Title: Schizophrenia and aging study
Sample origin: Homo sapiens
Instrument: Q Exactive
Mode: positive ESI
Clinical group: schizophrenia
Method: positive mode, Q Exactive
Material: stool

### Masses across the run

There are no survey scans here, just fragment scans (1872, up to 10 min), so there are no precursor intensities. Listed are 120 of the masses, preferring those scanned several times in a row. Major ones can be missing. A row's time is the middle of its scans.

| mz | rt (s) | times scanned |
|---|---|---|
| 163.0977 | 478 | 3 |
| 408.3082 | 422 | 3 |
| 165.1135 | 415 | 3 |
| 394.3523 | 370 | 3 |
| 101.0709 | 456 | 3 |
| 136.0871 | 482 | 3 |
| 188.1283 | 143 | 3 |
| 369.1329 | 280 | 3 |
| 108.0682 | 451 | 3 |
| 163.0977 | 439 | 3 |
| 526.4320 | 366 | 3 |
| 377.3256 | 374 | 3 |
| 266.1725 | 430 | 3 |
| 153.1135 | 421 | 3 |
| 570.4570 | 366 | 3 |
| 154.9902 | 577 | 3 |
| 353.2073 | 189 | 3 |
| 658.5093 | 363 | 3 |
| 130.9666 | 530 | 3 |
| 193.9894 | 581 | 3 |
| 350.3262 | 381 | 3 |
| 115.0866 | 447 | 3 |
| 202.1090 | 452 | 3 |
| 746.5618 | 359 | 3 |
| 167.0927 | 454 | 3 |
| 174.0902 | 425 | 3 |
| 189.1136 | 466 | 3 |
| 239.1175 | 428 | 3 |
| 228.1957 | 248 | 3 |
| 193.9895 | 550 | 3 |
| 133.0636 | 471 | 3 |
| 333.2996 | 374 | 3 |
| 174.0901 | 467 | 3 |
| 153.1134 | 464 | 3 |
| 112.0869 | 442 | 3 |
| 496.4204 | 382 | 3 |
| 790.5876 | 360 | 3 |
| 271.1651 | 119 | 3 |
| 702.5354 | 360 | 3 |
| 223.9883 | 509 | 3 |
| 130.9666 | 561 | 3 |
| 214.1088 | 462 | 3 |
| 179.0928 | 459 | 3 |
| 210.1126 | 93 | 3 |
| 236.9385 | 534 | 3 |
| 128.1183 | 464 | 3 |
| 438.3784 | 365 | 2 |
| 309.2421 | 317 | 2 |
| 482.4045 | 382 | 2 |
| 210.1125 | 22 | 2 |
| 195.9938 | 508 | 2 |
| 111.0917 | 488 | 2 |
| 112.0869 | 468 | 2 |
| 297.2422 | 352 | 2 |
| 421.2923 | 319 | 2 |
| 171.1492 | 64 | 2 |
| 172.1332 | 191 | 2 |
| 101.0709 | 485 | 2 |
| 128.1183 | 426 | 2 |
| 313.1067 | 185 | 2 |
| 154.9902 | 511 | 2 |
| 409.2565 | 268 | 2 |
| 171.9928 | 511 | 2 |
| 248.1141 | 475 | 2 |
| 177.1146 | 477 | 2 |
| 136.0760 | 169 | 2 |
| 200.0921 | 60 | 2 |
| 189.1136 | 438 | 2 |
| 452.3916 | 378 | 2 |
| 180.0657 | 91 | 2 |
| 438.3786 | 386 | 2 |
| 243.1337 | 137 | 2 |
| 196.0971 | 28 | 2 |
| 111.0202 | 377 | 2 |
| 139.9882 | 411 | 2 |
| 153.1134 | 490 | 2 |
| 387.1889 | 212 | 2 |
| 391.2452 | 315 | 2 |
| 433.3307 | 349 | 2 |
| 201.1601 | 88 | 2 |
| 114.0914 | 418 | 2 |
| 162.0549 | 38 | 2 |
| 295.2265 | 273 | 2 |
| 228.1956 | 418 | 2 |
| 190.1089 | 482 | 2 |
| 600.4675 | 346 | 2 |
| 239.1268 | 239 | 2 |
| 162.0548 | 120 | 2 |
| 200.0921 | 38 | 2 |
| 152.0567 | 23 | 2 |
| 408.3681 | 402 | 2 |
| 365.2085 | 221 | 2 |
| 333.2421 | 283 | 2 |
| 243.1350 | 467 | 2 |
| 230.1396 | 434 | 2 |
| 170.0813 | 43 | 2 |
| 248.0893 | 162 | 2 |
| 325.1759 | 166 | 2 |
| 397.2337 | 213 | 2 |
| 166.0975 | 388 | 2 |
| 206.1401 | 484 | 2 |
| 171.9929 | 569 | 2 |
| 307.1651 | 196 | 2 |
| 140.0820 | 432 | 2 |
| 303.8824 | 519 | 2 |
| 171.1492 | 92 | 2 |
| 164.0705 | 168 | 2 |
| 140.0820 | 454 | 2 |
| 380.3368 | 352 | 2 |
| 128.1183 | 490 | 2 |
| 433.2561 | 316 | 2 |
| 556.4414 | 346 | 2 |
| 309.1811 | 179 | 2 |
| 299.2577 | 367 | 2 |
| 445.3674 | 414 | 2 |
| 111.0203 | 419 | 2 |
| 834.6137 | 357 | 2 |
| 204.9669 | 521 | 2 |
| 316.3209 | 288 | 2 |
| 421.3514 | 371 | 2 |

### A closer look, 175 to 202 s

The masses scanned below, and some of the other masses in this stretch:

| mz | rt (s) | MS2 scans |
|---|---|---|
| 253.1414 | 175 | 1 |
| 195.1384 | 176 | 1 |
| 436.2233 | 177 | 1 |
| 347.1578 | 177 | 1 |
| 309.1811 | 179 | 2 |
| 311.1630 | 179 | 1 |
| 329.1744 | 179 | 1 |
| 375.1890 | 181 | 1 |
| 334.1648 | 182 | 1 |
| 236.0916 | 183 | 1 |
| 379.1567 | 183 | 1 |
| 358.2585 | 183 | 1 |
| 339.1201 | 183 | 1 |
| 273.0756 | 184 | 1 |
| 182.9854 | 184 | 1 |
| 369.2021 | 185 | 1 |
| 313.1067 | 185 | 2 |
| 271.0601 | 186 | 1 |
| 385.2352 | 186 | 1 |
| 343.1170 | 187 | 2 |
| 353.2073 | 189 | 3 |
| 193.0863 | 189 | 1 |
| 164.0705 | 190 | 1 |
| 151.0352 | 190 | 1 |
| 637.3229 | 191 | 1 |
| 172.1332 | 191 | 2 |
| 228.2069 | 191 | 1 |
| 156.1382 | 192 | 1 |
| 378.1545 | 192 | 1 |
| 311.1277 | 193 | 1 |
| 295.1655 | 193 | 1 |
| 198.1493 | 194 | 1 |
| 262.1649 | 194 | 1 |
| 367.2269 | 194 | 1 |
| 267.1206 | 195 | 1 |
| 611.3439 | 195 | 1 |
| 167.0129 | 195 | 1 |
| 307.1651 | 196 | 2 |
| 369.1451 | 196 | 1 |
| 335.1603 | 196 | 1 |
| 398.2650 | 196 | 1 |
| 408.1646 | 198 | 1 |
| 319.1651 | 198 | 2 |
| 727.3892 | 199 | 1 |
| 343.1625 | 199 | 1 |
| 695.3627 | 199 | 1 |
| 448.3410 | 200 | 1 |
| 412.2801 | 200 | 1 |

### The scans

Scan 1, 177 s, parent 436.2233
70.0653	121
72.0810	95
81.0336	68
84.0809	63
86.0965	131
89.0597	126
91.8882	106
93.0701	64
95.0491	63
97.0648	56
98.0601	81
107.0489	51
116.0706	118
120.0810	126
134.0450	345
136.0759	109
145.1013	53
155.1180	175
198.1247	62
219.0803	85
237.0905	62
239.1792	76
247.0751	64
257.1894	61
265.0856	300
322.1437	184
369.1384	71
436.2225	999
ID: By mass alone: 155.1180 C8H15N2O+, 145.1013 C11H13+, 136.0759 C8H10NO+, 120.0810 C8H10N+, 116.0706 C5H10NO2+, 107.0489 C7H7O+, 98.0601 C5H8NO+, 97.0648 C6H9O+, 95.0491 C6H7O+, 93.0701 C7H9+, 89.0597 C4H9O2+, 86.0965 C5H12N+, 84.0809 C5H10N+, 81.0336 C5H5O+, 72.0810 C4H10N+, 70.0653 C4H8N+. Tentative formulas, best first: C25H30N3O4+, score 0.17. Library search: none.

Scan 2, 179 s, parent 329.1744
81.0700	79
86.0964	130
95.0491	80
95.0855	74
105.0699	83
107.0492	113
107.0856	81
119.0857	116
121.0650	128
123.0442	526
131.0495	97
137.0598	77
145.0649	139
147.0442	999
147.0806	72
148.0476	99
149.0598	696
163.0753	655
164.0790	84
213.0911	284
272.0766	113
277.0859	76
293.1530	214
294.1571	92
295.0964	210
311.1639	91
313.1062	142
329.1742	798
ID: Formula only (level 4): ion C20H25O4+; adduct uncertain.
Peak formulas, by exact mass: 329.1742 = precursor; 311.1639 = C20H23O3+ (loss of H2O); 293.1530 = C20H21O2+ (loss of 2 H2O); 213.0911 = C14H13O2+; 163.0753 = C10H11O2+; 149.0598 = C9H9O2+; 147.0806 = C10H11O+; 147.0442 = C9H7O2+; 145.0649 = C10H9O+; 137.0598 = C8H9O2+; 131.0495 = C9H7O+; 123.0442 = C7H7O2+; 121.0650 = C8H9O+; 119.0857 = C9H11+; 107.0856 = C8H11+; 107.0492 = C7H7O+; 105.0699 = C8H9+; 95.0855 = C7H11+; 95.0491 = C6H7O+; 81.0700 = C6H9+

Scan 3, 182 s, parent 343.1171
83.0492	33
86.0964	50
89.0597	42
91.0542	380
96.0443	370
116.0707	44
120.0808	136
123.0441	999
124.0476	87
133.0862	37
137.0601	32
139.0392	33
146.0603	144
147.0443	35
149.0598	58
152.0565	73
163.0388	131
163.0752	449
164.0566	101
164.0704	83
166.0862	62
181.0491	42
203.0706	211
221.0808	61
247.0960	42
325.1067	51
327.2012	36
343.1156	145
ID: By mass alone: 164.0566 C6H6N5O+, 123.0441 C7H7O2+, 120.0808 C8H10N+, 96.0443 C5H6NO+, 91.0542 C7H7+, 86.0964 C5H12N+. No confident formula. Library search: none.

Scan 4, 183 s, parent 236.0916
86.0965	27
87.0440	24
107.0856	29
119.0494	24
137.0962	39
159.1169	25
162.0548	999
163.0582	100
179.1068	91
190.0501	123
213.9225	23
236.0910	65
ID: Likely formula C12H13NO4 ([M+H]+, ion C12H14NO4+).
Peak formulas, by exact mass: 236.0910 = precursor; 190.0501 = C10H8NO3+ (loss of C2H6O); 162.0548 = C9H8NO2+ (loss of C3H6O2)

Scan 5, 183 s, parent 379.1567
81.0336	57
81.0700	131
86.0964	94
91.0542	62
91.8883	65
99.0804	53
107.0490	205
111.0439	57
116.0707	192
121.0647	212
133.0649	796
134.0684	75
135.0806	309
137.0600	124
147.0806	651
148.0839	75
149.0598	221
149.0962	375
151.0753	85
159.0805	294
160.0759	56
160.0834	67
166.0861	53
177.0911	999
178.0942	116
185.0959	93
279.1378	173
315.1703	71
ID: By mass alone: 149.0962 C10H13O+, 137.0600 C8H9O2+, 135.0806 C9H11O+, 121.0647 C8H9O+, 116.0707 C5H10NO2+, 111.0439 C6H7O2+, 107.0490 C7H7O+, 99.0804 C6H11O+, 91.0542 C7H7+, 86.0964 C5H12N+, 81.0700 C6H9+, 81.0336 C5H5O+. No confident formula. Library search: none.

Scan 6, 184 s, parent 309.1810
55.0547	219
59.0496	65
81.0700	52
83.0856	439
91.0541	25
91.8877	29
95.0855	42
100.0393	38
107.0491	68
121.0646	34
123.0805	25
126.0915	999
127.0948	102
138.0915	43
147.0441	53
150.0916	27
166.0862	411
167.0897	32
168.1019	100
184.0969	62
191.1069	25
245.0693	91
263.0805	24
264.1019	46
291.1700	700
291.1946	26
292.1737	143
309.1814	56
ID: Tentative composition C16H25N2O4+. This scan alone may not settle the call.
Peak formulas, by exact mass: 309.1814 = precursor; 291.1700 = C16H23N2O3+ (loss of H2O); 184.0969 = C9H14NO3+; 168.1019 = C9H14NO2+; 166.0862 = C9H12NO2+; 147.0441 = C9H7O2+; 138.0915 = C8H12NO+; 126.0915 = C7H12NO+; 107.0491 = C7H7O+; 95.0855 = C7H11+; 83.0856 = C6H11+; 81.0700 = C6H9+; 59.0496 = C3H7O+; 55.0547 = C4H7+

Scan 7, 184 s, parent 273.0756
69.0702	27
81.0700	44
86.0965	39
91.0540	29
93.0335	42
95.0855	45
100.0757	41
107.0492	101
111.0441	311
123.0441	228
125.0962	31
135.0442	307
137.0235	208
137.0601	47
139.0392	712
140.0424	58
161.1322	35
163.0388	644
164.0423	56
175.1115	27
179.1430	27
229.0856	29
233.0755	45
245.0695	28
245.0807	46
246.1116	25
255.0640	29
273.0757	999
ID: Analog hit: Dihydrodaidzein | O=C1c2ccc(O)cc2OCC1c1ccc(O)cc1 | [M+H]+ | delta +15.9949 | +O. 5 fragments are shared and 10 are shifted. Ion C15H13O5+, neutral C15H12O5. The scaffold is a hypothesis.
Peak formulas, by exact mass: 273.0757 = precursor; 245.0807 = C14H13O4+ (loss of CO); 229.0856 = C14H13O3+ (loss of CO2); 163.0388 = C9H7O3+; 139.0392 = C7H7O3+; 137.0601 = C8H9O2+; 137.0235 = C7H5O3+; 135.0442 = C8H7O2+; 123.0441 = C7H7O2+; 111.0441 = C6H7O2+; 107.0492 = C7H7O+; 93.0335 = C6H5O+; 91.0540 = C7H7+

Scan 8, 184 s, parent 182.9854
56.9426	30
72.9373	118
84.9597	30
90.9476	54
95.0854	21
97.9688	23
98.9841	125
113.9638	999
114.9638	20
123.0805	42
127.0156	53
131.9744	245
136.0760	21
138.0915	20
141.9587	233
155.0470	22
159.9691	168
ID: Reads as inorganic or metal-containing ion.

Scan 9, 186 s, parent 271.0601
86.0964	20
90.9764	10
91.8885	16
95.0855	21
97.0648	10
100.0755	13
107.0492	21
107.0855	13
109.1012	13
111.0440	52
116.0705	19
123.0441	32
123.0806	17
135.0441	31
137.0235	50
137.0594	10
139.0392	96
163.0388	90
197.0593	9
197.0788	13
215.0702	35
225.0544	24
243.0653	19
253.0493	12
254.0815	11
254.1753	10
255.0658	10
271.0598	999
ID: Precursor ion composition C15H11O5+; no structure assigned.
Peak formulas, by exact mass: 271.0598 = precursor; 253.0493 = C15H9O4+ (loss of H2O); 243.0653 = C14H11O4+ (loss of CO); 225.0544 = C14H9O3+ (loss of CH2O2); 215.0702 = C13H11O3+ (loss of C2O2); 197.0593 = C13H9O2+ (loss of C2H2O3); 163.0388 = C9H7O3+; 139.0392 = C7H7O3+; 137.0235 = C7H5O3+; 135.0441 = C8H7O2+; 123.0441 = C7H7O2+; 107.0492 = C7H7O+

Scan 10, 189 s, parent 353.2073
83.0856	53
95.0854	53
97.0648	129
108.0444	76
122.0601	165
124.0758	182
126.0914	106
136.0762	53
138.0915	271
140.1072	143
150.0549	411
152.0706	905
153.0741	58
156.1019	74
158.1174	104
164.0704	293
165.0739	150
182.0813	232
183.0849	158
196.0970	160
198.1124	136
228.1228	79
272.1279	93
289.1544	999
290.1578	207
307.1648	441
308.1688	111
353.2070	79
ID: Tentative composition C18H29N2O5+. Another ion of the same compound would help confirm this.
Peak formulas, by exact mass: 353.2070 = precursor; 307.1648 = C16H23N2O4+ (loss of C2H6O); 289.1544 = C16H21N2O3+; 272.1279 = C16H18NO3+; 228.1228 = C11H18NO4+; 198.1124 = C10H16NO3+; 196.0970 = C10H14NO3+; 182.0813 = C9H12NO3+; 164.0704 = C9H10NO2+; 158.1174 = C8H16NO2+; 156.1019 = C8H14NO2+; 152.0706 = C8H10NO2+; 150.0549 = C8H8NO2+; 140.1072 = C8H14NO+; 138.0915 = C8H12NO+; 136.0762 = C8H10NO+; 126.0914 = C7H12NO+; 124.0758 = C7H10NO+; 122.0601 = C7H8NO+; 108.0444 = C6H6NO+; 97.0648 = C6H9O+; 95.0854 = C7H11+; 83.0856 = C6H11+

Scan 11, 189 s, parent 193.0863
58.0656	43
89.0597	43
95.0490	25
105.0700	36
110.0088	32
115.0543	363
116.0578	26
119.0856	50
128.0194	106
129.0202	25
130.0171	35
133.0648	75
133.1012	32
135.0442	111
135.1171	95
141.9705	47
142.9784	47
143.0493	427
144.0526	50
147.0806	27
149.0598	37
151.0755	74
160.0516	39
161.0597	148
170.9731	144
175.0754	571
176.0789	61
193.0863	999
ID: [M+H]+ of C11H12O3, probably Dehydrozingerone, COc1cc(C=CC(C)=O)ccc1O. Likely class: Cinnamic acids and derivatives.
Peak formulas, by exact mass: 193.0863 = precursor; 175.0754 = C11H11O2+ (loss of H2O); 161.0597 = C10H9O2+ (loss of CH4O); 151.0755 = C9H11O2+ (loss of C2H2O); 149.0598 = C9H9O2+ (loss of C2H4O); 147.0806 = C10H11O+ (loss of CH2O2); 143.0493 = C10H7O+; 135.0442 = C8H7O2+ (loss of C3H6O); 133.0648 = C9H9O+ (loss of C2H4O2); 119.0856 = C9H11+ (loss of C2H2O3); 115.0543 = C9H7+ (loss of C2H6O3); 105.0700 = C8H9+ (loss of C3H4O3); 95.0490 = C6H7O+ (loss of C5H6O2)
Structure candidates for C11H12O3 [M+H]+, most likely first: 0.75 Dehydrozingerone, COc1cc(C=CC(C)=O)ccc1O; 0.03 4-(3-hydroxy-4-methoxyphenyl)but-3-en-2-one, COc1ccc(C=CC(C)=O)cc1O; 0.22 something else

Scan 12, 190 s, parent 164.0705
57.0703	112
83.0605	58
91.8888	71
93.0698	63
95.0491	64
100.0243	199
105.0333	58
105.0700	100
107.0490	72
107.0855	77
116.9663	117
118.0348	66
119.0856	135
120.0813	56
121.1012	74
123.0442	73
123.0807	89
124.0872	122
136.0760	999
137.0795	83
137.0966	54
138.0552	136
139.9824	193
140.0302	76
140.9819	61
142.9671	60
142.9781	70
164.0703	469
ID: Tentative composition C9H10NO2+.
Peak formulas, by exact mass: 164.0703 = precursor; 138.0552 = C7H8NO2+ (loss of C2H2); 136.0760 = C8H10NO+ (loss of CO); 123.0442 = C7H7O2+ (loss of C2H3N); 120.0813 = C8H10N+ (loss of CO2); 107.0490 = C7H7O+ (loss of C2H3NO); 105.0700 = C8H9+ (loss of CHNO2); 105.0333 = C7H5O+ (loss of C2H5NO); 95.0491 = C6H7O+ (loss of C3H3NO); 93.0698 = C7H9+ (loss of C2HNO2)

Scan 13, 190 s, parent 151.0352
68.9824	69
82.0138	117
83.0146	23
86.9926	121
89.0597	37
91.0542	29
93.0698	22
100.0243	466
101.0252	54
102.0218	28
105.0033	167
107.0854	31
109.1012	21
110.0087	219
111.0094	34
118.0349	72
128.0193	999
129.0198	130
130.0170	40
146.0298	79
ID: Likely magnesium adduct ion: MgC5H7N2O2+.

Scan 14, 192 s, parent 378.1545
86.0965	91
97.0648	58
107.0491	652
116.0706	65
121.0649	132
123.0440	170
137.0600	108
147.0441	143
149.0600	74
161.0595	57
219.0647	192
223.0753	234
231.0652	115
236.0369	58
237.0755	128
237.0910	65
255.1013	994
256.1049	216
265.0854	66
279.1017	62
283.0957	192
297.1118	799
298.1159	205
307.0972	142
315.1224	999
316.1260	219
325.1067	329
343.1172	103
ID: Likely formula C19H20O7 ([M+NH4]+, ion C19H24NO7+).
Peak formulas, by exact mass: 343.1172 = C19H19O6+ (loss of H2O + NH3); 325.1067 = C19H17O5+ (loss of 2 H2O + NH3); 315.1224 = C18H19O5+ (loss of CH5NO2); 307.0972 = C19H15O4+; 297.1118 = C18H17O4+; 283.0957 = C17H15O4+; 279.1017 = C18H15O3+; 265.0854 = C17H13O3+; 255.1013 = C16H15O3+; 237.0910 = C16H13O2+; 237.0755 = C12H13O5+; 231.0652 = C13H11O4+; 219.0647 = C12H11O4+; 161.0595 = C10H9O2+; 149.0600 = C9H9O2+; 147.0441 = C9H7O2+; 137.0600 = C8H9O2+; 123.0440 = C7H7O2+; 121.0649 = C8H9O+; 107.0491 = C7H7O+; 97.0648 = C6H9O+

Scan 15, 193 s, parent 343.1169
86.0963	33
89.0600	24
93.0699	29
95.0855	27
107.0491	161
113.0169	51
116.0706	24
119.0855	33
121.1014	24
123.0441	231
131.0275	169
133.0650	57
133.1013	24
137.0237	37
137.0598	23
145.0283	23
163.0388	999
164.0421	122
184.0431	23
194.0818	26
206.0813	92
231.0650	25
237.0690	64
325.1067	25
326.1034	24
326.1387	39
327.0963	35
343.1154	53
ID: Comes out with scan 14, and the two masses fit one molecule, C19H20O7, as [M+NH4]+ there and [M+H-H2O]+ here. So this ion is probably C19H19O6+.
Peak formulas, by exact mass: 343.1154 = precursor; 163.0388 = C9H7O3+; 133.0650 = C9H9O+; 123.0441 = C7H7O2+; 107.0491 = C7H7O+

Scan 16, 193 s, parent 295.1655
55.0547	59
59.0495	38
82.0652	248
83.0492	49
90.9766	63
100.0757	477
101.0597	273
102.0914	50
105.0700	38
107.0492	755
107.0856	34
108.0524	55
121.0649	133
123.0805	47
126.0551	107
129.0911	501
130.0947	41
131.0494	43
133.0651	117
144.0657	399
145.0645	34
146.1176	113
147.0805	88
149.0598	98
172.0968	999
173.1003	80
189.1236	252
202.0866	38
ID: By mass alone: 172.0968 C8H14NO3+, 146.1176 C7H16NO2+, 144.0657 C6H10NO3+, 129.0911 C7H13O2+, 126.0551 C6H8NO2+, 121.0649 C8H9O+, 107.0492 C7H7O+, 101.0597 C5H9O2+, 100.0757 C5H10NO+, 82.0652 C5H8N+, 55.0547 C4H7+. Tentative formulas, best first: C15H23N2O4+, score 0.24. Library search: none.

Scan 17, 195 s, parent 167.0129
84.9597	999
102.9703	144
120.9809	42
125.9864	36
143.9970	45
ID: Reads as inorganic or metal-containing ion.

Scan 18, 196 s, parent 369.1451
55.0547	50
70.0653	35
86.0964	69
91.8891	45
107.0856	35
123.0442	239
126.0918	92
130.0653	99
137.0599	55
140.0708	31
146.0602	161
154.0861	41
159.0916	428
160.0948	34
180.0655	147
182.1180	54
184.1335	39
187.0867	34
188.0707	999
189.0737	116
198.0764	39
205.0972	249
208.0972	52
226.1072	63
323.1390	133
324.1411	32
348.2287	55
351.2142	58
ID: Likely formula C20H20N2O5 ([M+H]+, ion C20H21N2O5+). Likely class: Carboxylic acids and derivatives.
Peak formulas, by exact mass: 323.1390 = C19H19N2O3+ (loss of CH2O2); 226.1072 = C11H16NO4+; 208.0972 = C11H14NO3+; 205.0972 = C11H13N2O2+; 188.0707 = C11H10NO2+; 182.1180 = C10H16NO2+; 180.0655 = C9H10NO3+; 159.0916 = C10H11N2+; 154.0861 = C8H12NO2+; 146.0602 = C9H8NO+; 137.0599 = C8H9O2+; 130.0653 = C9H8N+; 126.0918 = C7H12NO+; 123.0442 = C7H7O2+; 86.0964 = C5H12N+; 55.0547 = C4H7+
Structure candidates for C20H20N2O5 [M+H]+, most likely first: 0.15 O=C(CCc1ccc(O)c(O)c1)NC(Cc1c[nH]c2ccccc12)C(=O)O (in silico); 0.85 something else

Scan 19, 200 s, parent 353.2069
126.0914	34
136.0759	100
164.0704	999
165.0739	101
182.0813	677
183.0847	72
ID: Tentative composition C18H29N2O5+.
Peak formulas, by exact mass: 182.0813 = C9H12NO3+; 164.0704 = C9H10NO2+; 136.0759 = C8H10NO+

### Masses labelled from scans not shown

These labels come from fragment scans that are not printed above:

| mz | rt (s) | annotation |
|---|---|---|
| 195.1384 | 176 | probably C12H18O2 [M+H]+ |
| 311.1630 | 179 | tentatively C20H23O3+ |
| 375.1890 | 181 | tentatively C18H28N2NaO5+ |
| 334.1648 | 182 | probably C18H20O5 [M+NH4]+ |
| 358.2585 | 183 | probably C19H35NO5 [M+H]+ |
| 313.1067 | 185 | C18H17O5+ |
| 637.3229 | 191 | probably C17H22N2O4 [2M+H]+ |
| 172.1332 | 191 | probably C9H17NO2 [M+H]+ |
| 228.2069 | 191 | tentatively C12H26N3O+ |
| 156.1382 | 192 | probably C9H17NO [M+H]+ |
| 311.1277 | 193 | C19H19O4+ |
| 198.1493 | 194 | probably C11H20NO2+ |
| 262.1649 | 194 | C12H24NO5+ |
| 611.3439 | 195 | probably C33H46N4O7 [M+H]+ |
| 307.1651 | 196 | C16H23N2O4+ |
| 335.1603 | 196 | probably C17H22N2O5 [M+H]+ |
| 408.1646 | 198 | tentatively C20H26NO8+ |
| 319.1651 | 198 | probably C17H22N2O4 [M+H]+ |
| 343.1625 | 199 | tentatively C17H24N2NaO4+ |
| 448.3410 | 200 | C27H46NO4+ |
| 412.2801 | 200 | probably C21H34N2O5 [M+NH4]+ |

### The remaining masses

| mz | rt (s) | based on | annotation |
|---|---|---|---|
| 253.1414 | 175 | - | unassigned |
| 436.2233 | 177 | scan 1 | unassigned |
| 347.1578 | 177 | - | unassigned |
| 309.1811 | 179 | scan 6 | tentatively C16H25N2O4+ |
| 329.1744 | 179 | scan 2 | C20H25O4+ |
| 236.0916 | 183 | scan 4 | probably C12H13NO4 [M+H]+ |
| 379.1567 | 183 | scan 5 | unassigned |
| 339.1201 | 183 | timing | probably [M+Na]+ of the molecule that gives 334.1648 (C18H20O5) |
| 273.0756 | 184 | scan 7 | probably C15H12O5 [M+H]+ |
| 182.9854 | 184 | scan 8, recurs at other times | probably an inorganic or metal-containing ion (perhaps background, or a peak's tail) |
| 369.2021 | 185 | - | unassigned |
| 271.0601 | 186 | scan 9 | C15H11O5+ |
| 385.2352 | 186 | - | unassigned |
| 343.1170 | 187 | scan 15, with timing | probably [M+H-H2O]+ of the molecule that gives 378.1545 (C19H20O7) |
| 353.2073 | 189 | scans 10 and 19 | tentatively C18H29N2O5+ |
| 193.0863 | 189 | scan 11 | likely Dehydrozingerone, C11H12O3 [M+H]+ |
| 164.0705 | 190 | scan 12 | tentatively C9H10NO2+ |
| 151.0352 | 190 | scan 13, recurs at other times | probably a magnesium adduct ion (perhaps background, or a peak's tail) |
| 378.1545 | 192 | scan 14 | probably C19H20O7 [M+NH4]+ |
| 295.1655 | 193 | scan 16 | unassigned |
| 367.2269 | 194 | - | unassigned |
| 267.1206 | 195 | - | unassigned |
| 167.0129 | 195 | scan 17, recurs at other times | probably an inorganic or metal-containing ion (perhaps background, or a peak's tail) |
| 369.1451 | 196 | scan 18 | probably C20H20N2O5 [M+H]+ |
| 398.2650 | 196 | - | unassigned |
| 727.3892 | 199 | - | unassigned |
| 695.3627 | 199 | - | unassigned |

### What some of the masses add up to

- At 182 s, 2 masses probably come from one molecule, C18H20O5: 334.1648 [M+NH4]+ and 339.1201 [M+Na]+.
- At 192 s, 2 masses probably come from one molecule, C19H20O7: 378.1545 [M+NH4]+ and 343.1170 [M+H-H2O]+.